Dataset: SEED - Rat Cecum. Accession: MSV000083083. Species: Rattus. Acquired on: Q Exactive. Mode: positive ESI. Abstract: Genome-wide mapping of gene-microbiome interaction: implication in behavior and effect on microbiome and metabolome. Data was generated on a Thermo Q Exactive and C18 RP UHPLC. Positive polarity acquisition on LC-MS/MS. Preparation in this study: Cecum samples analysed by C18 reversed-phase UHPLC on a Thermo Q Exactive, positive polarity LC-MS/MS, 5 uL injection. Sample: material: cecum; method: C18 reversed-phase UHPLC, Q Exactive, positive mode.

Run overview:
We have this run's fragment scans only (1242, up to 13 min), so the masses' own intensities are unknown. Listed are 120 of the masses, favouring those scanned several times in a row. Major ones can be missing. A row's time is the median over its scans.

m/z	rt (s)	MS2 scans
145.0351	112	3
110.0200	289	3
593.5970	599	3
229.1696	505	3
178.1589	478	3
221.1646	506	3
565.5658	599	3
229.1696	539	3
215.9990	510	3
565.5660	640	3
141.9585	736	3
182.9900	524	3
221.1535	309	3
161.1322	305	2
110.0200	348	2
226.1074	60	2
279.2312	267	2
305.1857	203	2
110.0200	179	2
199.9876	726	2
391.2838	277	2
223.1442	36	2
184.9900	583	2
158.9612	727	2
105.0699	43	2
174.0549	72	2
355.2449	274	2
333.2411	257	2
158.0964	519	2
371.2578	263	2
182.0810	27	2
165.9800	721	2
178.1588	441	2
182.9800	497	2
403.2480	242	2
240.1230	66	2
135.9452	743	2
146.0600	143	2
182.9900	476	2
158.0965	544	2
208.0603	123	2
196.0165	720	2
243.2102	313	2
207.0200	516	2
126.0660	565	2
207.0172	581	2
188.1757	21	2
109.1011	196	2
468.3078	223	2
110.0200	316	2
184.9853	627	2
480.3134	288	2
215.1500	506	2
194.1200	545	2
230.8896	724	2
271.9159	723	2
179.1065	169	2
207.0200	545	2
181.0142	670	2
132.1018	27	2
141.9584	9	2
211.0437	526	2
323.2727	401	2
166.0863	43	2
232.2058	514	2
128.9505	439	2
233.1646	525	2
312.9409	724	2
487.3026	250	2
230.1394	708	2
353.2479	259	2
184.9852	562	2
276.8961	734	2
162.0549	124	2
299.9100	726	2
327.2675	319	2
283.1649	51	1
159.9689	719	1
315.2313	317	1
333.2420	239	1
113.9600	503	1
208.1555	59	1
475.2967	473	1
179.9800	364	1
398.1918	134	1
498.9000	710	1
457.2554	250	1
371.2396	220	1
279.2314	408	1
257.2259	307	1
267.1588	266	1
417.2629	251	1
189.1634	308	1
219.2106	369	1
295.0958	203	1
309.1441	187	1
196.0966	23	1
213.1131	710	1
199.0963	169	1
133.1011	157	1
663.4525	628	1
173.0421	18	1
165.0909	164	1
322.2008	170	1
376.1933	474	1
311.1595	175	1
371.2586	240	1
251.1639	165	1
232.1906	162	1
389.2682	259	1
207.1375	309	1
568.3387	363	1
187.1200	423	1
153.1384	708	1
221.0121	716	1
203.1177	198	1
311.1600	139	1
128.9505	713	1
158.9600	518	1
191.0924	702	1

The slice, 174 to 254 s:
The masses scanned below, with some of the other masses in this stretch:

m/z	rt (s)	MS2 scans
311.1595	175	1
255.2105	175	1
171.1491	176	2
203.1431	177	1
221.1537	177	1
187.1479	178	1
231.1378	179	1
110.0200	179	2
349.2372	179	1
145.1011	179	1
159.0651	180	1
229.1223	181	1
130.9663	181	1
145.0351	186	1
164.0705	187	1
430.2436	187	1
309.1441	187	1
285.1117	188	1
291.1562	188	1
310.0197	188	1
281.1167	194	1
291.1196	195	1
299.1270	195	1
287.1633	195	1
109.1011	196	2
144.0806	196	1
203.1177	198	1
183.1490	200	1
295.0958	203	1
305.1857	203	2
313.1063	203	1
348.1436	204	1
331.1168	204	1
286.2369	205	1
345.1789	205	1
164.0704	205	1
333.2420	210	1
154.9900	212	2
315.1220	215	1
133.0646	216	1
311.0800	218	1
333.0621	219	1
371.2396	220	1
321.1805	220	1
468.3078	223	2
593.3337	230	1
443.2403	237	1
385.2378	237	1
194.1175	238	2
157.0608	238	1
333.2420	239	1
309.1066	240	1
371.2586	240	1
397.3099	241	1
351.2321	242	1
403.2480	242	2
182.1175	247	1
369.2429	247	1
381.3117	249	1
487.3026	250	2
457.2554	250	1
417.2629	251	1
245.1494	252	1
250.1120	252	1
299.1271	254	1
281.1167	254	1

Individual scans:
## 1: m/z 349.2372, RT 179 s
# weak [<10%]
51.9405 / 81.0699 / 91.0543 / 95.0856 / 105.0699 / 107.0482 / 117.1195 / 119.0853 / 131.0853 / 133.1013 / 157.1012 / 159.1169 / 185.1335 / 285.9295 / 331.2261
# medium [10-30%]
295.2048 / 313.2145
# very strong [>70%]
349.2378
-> Composition C21H33O4+; not identified further. Confidence 0.99. Likely class: Steroids and steroid derivatives.
Assigned peaks: 81.0699: C6H9+; 91.0543: C7H7+; 95.0856: C7H11+; 105.0699: C8H9+; 107.0482: C7H7O+; 119.0853: C9H11+; 131.0853: C10H11+; 133.1013: C10H13+; 157.1012: C12H13+; 159.1169: C12H15+; 295.2048: C21H27O+; 331.2261: C21H31O3+; 349.2378: precursor

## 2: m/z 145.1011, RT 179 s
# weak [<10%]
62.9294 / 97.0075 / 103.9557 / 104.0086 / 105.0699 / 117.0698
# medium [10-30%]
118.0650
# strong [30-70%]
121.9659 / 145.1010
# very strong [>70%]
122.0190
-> Best ion formula, uncertain: C11H13+. Possibly formed in the source. Much of the strong signal is not assigned to this ion.

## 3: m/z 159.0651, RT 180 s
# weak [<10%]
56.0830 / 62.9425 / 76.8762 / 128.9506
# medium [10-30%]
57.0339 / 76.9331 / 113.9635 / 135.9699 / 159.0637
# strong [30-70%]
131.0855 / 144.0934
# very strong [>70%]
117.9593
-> Best ion formula, uncertain: C7H11O4+. This scan alone may not settle the call.

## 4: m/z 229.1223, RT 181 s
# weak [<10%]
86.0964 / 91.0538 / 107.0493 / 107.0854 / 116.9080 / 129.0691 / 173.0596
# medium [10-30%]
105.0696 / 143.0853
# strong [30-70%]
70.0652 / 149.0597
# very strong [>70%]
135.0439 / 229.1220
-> By mass alone: 143.0853 C11H11+, 107.0854 C8H11+, 107.0493 C7H7O+, 105.0696 C8H9+, 91.0538 C7H7+, 86.0964 C5H12N+, 70.0652 C4H8N+. Possible markers: 70.0652 (proline immonium). No formula scored well. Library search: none.

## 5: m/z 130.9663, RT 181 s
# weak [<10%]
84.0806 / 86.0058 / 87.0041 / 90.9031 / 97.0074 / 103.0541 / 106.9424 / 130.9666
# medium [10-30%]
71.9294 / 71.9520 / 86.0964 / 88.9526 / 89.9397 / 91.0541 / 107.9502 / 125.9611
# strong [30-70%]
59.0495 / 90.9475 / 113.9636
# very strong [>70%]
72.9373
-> Reads as inorganic or metal-containing ion. Confidence 0.80.

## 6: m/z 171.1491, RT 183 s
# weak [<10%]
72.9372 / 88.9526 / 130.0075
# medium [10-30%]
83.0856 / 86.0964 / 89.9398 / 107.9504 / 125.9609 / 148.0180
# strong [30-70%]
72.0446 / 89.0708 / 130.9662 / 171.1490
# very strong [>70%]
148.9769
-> Best ion formula, uncertain: C9H19N2O+. Much of the strong signal is not assigned to this ion.

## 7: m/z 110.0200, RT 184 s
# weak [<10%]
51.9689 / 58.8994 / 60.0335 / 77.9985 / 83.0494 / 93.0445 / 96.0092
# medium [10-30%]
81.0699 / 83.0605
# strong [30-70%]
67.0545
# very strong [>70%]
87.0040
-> Reads as inorganic or metal-containing ion. This scan alone may not settle the call. Confidence 0.90.

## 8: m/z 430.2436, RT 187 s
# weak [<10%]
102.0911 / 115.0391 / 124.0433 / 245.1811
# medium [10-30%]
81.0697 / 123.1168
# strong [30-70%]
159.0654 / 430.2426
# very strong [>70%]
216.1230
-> [M+H]+ of C21H35NO8, probably COC(=O)CCC(=O)OCCN1C(C)(C)CC(OC(=O)CCC(=O)OC)CC1(C)C. Confidence 0.76. Likely class: Carboxylic acids and derivatives.
Chance of each structure for C21H35NO8 [M+H]+: 76% COC(=O)CCC(=O)OCCN1C(C)(C)CC(OC(=O)CCC(=O)OC)CC1(C)C; 24% not listed
Assigned peaks: 81.0697: C6H9+; 102.0911: C5H12NO+; 115.0391: C5H7O3+ from *C(=O)CCC(=O)OC; 123.1168: C9H15+; 159.0654: C7H11O4+ from *CCOC(=O)CCC(=O)OC; 216.1230: C10H18NO4+; 430.2426: precursor

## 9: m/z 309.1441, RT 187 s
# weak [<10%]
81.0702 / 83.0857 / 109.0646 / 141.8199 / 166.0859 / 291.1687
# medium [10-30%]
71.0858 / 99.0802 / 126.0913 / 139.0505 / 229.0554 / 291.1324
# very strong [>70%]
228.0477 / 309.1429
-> Composition C15H21N2O5+; not identified further. This scan alone may not settle the call.

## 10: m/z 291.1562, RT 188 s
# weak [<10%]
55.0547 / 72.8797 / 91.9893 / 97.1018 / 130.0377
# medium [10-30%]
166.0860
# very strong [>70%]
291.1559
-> Best ion formula, uncertain: C15H24NaO4+. This scan alone may not settle the call.

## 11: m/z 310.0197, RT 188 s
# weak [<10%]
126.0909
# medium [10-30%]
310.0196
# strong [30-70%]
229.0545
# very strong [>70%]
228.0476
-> Best ion formula, uncertain: C13H12NO4S2+. Confidence 0.69.
Assigned peaks: 228.0476: C13H10NOS+; 229.0545: C13H11NOS+•; 310.0196: precursor

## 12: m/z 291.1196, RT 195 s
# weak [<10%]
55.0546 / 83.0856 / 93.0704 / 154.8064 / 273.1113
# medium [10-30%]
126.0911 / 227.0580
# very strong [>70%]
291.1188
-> Best ion formula, uncertain: C14H20NaO5+. This scan alone may not settle the call.

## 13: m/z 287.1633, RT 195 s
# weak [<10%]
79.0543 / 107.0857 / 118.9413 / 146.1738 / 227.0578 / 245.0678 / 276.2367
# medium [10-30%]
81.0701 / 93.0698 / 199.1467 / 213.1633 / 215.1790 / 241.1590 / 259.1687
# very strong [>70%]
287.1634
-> Composition C18H23O3+; not identified further. Confidence 0.99.
Assigned peaks: 79.0543: C6H7+; 81.0701: C6H9+; 93.0698: C7H9+; 107.0857: C8H11+; 213.1633: C16H21+; 215.1790: C16H23+; 241.1590: C17H21O+; 259.1687: C17H23O2+; 287.1634: precursor

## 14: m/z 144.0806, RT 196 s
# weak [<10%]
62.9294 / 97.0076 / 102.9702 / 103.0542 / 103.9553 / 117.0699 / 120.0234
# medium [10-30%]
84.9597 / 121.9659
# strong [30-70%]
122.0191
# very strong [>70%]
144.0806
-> Composition C10H10N+; not identified further. Possibly formed in the source.

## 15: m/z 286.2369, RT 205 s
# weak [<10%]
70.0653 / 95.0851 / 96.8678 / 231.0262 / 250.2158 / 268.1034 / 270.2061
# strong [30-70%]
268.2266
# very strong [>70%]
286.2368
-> Ion C16H32NO3+, likely [M+H]+ of C16H31NO3; structure open. Confidence 0.94.
Chance of each structure for C16H31NO3 [M+H]+: 14% CC1NC(CCCCCCCCCC(=O)O)CCC1O (in silico); 86% not listed
Assigned peaks: 70.0653: C4H8N+; 95.0851: C7H11+; 250.2158: C16H28NO+; 268.2266: C16H30NO2+; 270.2061: C15H28NO3+; 286.2368: precursor

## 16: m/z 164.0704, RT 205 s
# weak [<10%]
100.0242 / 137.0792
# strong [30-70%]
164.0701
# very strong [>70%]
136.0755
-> Composition C9H10NO2+; not identified further. This scan alone may not settle the call. Confidence 0.98.
Chance of each structure for C9H11NO3 [M+H-H2O]+: 27% Tyrosine, NC(Cc1ccc(O)cc1)C(=O)O; 73% not listed
Assigned peaks: 136.0755: C8H10NO+; 164.0701: precursor

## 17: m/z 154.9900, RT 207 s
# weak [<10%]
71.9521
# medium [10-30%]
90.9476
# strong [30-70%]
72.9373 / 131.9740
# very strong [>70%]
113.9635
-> Reads as inorganic or metal-containing ion. Confidence 0.80.

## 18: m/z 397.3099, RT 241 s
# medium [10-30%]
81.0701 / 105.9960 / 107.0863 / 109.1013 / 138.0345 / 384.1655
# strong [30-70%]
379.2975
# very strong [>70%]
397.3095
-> Best ion formula, uncertain: C27H41O2+.

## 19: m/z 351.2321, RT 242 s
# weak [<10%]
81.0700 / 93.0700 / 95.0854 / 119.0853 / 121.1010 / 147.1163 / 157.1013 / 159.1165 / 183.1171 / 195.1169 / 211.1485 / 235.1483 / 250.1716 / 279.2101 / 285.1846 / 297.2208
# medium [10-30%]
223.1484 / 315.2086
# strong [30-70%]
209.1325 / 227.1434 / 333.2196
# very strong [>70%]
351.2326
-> Best ion formula, uncertain: C24H31O2+. Confidence 0.73.
Chance of each structure for C24H34O4 [M+H-2H2O]+: 14% 12alpha-hydroxy-3-oxochola-4,6-dien-24-oate, CC(CCC(=O)O)C1CCC2C3C=CC4=CC(=O)CCC4(C)C3CC(O)C12C; 86% not listed
Assigned peaks: 81.0700: C6H9+; 93.0700: C7H9+; 95.0854: C7H11+; 119.0853: C9H11+; 121.1010: C9H13+; 147.1163: C11H15+; 157.1013: C12H13+; 159.1165: C12H15+; 183.1171: C14H15+; 195.1169: C15H15+; 209.1325: C16H17+; 211.1485: C16H19+; 223.1484: C17H19+; 227.1434: C16H19O+; 235.1483: C18H19+; 279.2101: C21H27+; 285.1846: C19H25O2+; 297.2208: C21H29O+; 351.2326: precursor

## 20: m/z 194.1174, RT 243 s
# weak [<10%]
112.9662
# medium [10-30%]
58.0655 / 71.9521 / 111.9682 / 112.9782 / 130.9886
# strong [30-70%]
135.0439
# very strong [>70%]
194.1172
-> Ion C11H16NO2+, likely [M]+ of C11H16NO2; structure open. Confidence 0.81.
Chance of each structure for C11H16NO2 [M]+: 48% (4-carboxyphenyl)methyl-trimethylazanium, C[N+](C)(C)Cc1ccc(C(=O)O)cc1; 3% (3-carboxyphenyl)methyl-trimethylazanium, C[N+](C)(C)Cc1cccc(C(=O)O)c1; 49% not listed
Assigned peaks: 58.0655: C3H8N+; 135.0439: C8H7O2+; 194.1172: precursor

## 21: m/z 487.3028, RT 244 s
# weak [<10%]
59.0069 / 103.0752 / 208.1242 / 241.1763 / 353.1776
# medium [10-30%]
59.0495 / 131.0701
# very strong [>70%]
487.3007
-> Best ion formula, uncertain: C27H44NaO6+. This scan alone may not settle the call. Confidence 0.88.
Chance of each structure for C27H44O6 [M+Na]+: 26% Ecdysone, CC(C(O)CCC(C)(C)O)C1CCC2(O)C3=CC(=O)C4CC(O)C(O)CC4(C)C3CCC12C; 7% Ponasterone A, CC(C)CCC(O)C(C)(O)C1CCC2(O)C3=CC(=O)C4CC(O)C(O)CC4(C)C3CCC12C; 67% not listed
Assigned peaks: 59.0495: C3H7O+; 103.0752: C5H11O2+; 131.0701: C6H11O3+; 208.1242: C16H16+•; 241.1763: C12H26NaO3+; 487.3007: precursor

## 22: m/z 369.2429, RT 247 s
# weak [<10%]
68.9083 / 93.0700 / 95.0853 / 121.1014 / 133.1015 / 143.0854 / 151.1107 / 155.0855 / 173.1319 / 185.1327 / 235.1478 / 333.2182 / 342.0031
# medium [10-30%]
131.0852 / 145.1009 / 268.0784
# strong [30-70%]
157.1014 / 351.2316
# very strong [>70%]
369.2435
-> Best ion formula, uncertain: C24H33O3+. Confidence 0.77.
Assigned peaks: 93.0700: C7H9+; 95.0853: C7H11+; 121.1014: C9H13+; 131.0852: C10H11+; 133.1015: C10H13+; 143.0854: C11H11+; 145.1009: C11H13+; 151.1107: C10H15O+; 155.0855: C12H11+; 157.1014: C12H13+; 173.1319: C13H17+; 185.1327: C14H17+; 235.1478: C18H19+; 351.2316: C24H31O2+; 369.2435: precursor

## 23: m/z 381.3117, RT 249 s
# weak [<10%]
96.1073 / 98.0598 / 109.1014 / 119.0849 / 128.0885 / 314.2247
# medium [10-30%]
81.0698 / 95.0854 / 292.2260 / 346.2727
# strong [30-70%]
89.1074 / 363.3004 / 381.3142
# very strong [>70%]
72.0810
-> Ion C22H41N2O3+, likely [M+H]+ of C22H40N2O3; structure open. Confidence 0.80.
Chance of each structure for C22H40N2O3 [M+H]+: 11% CCCCCC(O)C=CC1CCC(=O)C1CCCCC(=O)NCCCCN (in silico); 89% not listed
Assigned peaks: 72.0810: C4H10N+; 81.0698: C6H9+; 89.1074: C4H13N2+; 95.0854: C7H11+; 98.0598: C5H8NO+; 109.1014: C8H13+; 119.0849: C9H11+; 292.2260: C18H30NO2+; 346.2727: C22H36NO2+; 363.3004: C22H39N2O2+; 381.3142: precursor

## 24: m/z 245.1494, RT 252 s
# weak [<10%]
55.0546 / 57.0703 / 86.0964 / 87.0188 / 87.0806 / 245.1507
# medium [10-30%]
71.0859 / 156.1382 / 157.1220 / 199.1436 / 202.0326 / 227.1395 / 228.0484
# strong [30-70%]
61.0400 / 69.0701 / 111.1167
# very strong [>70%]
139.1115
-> Tentatively 2-(carbamoylcarbamoyl)-2-ethyl-3-methylhexanoic acid, CCCC(C)C(CC)(C(=O)O)C(=O)NC(N)=O (C11H20N2O4, [M+H]+). Confidence 0.67. Likely class: Carboxylic acids and derivatives.
Chance of each structure for C11H20N2O4 [M+H]+: 67% 2-(carbamoylcarbamoyl)-2-ethyl-3-methylhexanoic acid, CCCC(C)C(CC)(C(=O)O)C(=O)NC(N)=O; 33% not listed
Assigned peaks: 55.0546: C4H7+; 57.0703: C4H9+; 69.0701: C5H9+; 71.0859: C5H11+; 86.0964: C5H12N+; 87.0188: C2H3N2O2+; 87.0806: C5H11O+; 111.1167: C8H15+; 139.1115: C9H15O+; 156.1382: C9H18NO+; 157.1220: C9H17O2+; 199.1436: C10H19N2O2+; 227.1395: C11H19N2O3+; 245.1507: precursor

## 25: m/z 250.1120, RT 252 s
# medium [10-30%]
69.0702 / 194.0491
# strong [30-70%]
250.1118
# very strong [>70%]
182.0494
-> Tentatively N-(3-methylbut-2-enyl)-2-methylsulfanyl-7H-purin-6-amine, CSc1nc(NCC=C(C)C)c2[nH]cnc2n1 (C11H15N5S, [M+H]+). Confidence 0.62.
Chance of each structure for C11H15N5S [M+H]+: 62% N-(3-methylbut-2-enyl)-2-methylsulfanyl-7H-purin-6-amine, CSc1nc(NCC=C(C)C)c2[nH]cnc2n1; 38% not listed
Assigned peaks: 69.0702: C5H9+; 182.0494: C6H8N5S+; 194.0491: C7H8N5S+; 250.1118: precursor

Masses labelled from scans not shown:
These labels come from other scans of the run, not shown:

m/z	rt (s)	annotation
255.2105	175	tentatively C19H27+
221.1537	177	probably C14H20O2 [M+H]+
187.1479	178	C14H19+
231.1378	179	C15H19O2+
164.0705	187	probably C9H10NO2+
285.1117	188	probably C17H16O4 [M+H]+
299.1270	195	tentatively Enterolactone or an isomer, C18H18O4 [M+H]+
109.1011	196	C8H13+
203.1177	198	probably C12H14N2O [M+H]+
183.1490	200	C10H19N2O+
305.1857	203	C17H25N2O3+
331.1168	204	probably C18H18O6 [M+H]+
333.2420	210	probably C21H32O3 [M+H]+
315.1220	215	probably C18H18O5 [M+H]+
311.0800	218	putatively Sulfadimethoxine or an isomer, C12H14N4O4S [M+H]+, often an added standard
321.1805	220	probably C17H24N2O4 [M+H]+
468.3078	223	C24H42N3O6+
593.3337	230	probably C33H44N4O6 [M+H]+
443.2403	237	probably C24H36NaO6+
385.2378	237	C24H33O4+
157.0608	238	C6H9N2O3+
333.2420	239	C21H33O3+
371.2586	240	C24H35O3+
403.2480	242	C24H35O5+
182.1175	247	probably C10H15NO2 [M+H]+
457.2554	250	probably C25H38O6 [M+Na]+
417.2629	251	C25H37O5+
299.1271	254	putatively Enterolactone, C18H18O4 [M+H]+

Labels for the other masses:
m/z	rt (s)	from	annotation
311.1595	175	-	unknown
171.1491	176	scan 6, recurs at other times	tentatively C9H19N2O+ (the spectrum may be mixed) (perhaps background, or a peak's tail)
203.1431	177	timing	probably [M+H-H2O]+ of the molecule that gives 221.1537 (C14H20O2)
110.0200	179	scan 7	probably an inorganic or metal-containing ion
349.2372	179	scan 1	C21H33O4+
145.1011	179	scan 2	tentatively C11H13+ (the spectrum may be mixed)
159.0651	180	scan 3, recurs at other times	tentatively C7H11O4+ (perhaps background, or a peak's tail)
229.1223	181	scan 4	unknown
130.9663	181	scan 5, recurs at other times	probably an inorganic or metal-containing ion (perhaps background, or a peak's tail)
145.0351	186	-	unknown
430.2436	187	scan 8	likely COC(=O)CCC(=O)OCCN1C(C)(C)CC(OC(=O)CCC(=O)OC)CC1(C)C, C21H35NO8 [M+H]+, usually a lab contaminant
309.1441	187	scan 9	probably C15H21N2O5+
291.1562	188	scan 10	tentatively C15H24NaO4+
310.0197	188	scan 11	tentatively C13H12NO4S2+
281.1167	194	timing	probably [M+H-H2O]+ of the molecule that gives 299.1270 (tentatively Enterolactone or an isomer)
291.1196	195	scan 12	tentatively C14H20NaO5+
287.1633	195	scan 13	C18H23O3+
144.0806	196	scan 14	probably C10H10N+
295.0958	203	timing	probably [M+H-2H2O]+ of the molecule that gives 331.1168 (C18H18O6)
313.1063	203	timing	probably [M+H-H2O]+ of the molecule that gives 331.1168 (C18H18O6)
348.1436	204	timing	probably [M+NH4]+ of the molecule that gives 331.1168 (C18H18O6)
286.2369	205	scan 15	probably C16H31NO3 [M+H]+
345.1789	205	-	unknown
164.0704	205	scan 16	probably C9H10NO2+
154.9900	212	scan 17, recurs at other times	probably an inorganic or metal-containing ion (perhaps background, or a peak's tail)
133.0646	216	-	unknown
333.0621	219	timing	probably [M+Na]+ of the molecule that gives 311.0800 (putatively Sulfadimethoxine or an isomer), often an added standard
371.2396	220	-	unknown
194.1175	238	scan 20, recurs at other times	probably C11H16NO2 [M]+ (perhaps background, or a peak's tail)
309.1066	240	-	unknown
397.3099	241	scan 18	tentatively C27H41O2+
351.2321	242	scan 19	tentatively C24H31O2+
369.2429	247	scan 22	tentatively C24H33O3+
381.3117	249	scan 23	probably C22H40N2O3 [M+H]+
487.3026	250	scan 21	tentatively C27H44NaO6+
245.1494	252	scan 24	tentatively 2-(carbamoylcarbamoyl)-2-ethyl-3-methylhexanoic acid, C11H20N2O4 [M+H]+
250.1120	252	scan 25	tentatively N-(3-methylbut-2-enyl)-2-methylsulfanyl-7H-purin-6-amine, C11H15N5S [M+H]+
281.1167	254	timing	probably [M+H-H2O]+ of the molecule that gives 299.1271 (putatively Enterolactone)

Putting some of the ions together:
- At 177 s, 2 masses probably come from one molecule, C14H20O2: 221.1537 [M+H]+ and 203.1431 [M+H-H2O]+.
- At 195 s, 2 masses probably come from one molecule, tentatively Enterolactone or an isomer (C18H18O4): 299.1270 [M+H]+ and 281.1167 [M+H-H2O]+.
- At 204 s, 4 masses probably come from one molecule, C18H18O6: 331.1168 [M+H]+, 348.1436 [M+NH4]+, 313.1063 [M+H-H2O]+ and 295.0958 [M+H-2H2O]+.
- At 218 s, 2 masses probably come from one molecule, putatively Sulfadimethoxine or an isomer (C12H14N4O4S), often an added standard: 311.0800 [M+H]+ and 333.0621 [M+Na]+.
- At 254 s, 2 masses probably come from one molecule, putatively Enterolactone (C18H18O4): 299.1271 [M+H]+ and 281.1167 [M+H-H2O]+.